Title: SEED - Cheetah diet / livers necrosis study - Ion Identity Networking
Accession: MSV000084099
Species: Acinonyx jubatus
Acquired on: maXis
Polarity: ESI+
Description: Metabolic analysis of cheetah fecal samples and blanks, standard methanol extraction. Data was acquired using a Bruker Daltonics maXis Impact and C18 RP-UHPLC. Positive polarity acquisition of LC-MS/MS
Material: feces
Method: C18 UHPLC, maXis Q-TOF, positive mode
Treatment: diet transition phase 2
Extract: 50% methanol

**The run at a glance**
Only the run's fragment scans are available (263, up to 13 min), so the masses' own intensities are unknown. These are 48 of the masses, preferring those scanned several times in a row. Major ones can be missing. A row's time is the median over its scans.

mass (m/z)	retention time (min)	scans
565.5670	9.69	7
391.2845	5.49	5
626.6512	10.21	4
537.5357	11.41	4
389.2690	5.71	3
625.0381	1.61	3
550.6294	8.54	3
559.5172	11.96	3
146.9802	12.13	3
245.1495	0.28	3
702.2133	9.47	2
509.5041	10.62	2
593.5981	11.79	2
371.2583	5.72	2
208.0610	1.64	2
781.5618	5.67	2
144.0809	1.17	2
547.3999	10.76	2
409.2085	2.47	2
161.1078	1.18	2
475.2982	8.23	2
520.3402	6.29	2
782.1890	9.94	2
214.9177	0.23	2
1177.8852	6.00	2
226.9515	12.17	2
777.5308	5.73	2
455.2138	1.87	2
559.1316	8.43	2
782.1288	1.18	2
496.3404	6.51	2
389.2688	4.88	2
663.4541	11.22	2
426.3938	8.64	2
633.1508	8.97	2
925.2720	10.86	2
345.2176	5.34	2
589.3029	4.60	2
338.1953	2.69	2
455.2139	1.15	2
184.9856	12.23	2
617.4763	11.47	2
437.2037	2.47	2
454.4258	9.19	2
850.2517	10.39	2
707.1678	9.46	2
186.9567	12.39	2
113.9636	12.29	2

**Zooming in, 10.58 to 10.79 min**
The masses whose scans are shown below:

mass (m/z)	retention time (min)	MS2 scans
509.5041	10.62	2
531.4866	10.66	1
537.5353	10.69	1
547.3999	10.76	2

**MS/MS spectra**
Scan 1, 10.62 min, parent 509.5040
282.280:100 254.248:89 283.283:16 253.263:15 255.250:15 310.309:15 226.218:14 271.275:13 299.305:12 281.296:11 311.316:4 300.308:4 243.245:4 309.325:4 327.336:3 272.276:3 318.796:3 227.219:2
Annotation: [M+H]+ of C32H64N2O2; a weak lead is N-[2-(tetradecanoylamino)ethyl]hexadecanamide, CCCCCCCCCCCCCCCC(=O)NCCNC(=O)CCCCCCCCCCCCC or something close to it. (p = 0.50)

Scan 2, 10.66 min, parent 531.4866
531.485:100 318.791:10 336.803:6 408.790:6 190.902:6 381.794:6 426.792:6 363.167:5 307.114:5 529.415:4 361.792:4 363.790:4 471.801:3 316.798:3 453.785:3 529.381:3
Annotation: Elutes with scan 1, and together they fit one molecule, C32H64N2O2, as [M+H]+ there and [M+Na]+ here. So this ion is probably C32H64N2NaO2+.

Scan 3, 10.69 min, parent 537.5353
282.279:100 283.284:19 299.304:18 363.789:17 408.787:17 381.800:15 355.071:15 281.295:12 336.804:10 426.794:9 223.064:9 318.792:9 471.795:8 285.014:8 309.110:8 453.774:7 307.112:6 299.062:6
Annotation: Fragments: 282.279 C18H36NO+, 281.295 C18H37N2+. [M+H]+ of C34H68N2O2; a weak lead is N-[2-(hexadecanoylamino)ethyl]hexadecanamide, CCCCCCCCCCCCCCCC(=O)NCCNC(=O)CCCCCCCCCCCCCCC or something close to it. (p = 0.63)

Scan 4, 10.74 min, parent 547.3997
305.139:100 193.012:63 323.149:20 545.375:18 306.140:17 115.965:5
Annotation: Likely formula C33H54O6 ([M+H]+, ion C33H55O6+). (p = 0.97).
Possible structures for C33H54O6 [M+H]+ (probability):
  0.27 Tris(2-ethylhexyl)trimellitate, CCCCC(CC)COC(=O)c1ccc(C(=O)OCC(CC)CCCC)c(C(=O)OCC(CC)CCCC)c1
  0.19 trioctyl benzene-1,2,4-tricarboxylate, CCCCCCCCOC(=O)c1ccc(C(=O)OCCCCCCCC)c(C(=O)OCCCCCCCC)c1
  0.05 tris(6-methylheptyl) benzene-1,2,4-tricarboxylate, CC(C)CCCCCOC(=O)c1ccc(C(=O)OCCCCCC(C)C)c(C(=O)OCCCCCC(C)C)c1
  0.04 trioctan-2-yl benzene-1,2,4-tricarboxylate, CCCCCCC(C)OC(=O)c1ccc(C(=O)OC(C)CCCCCC)c(C(=O)OC(C)CCCCCC)c1
  0.45 something else

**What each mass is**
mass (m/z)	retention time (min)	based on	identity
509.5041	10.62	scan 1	tentatively N-[2-(tetradecanoylamino)ethyl]hexadecanamide or an isomer, C32H64N2O2 [M+H]+, usually a lab contaminant
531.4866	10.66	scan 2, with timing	probably [M+Na]+ of the molecule that gives 509.5041 (C32H64N2O2), usually a lab contaminant
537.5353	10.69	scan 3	tentatively N-[2-(hexadecanoylamino)ethyl]hexadecanamide or an isomer, C34H68N2O2 [M+H]+, usually a lab contaminant
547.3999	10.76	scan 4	probably C33H54O6 [M+H]+

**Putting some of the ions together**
- At 10.62 min, 2 masses probably come from one molecule, tentatively N-[2-(tetradecanoylamino)ethyl]hexadecanamide or an isomer (C32H64N2O2), usually a lab contaminant: 509.5041 [M+H]+ and 531.4866 [M+Na]+.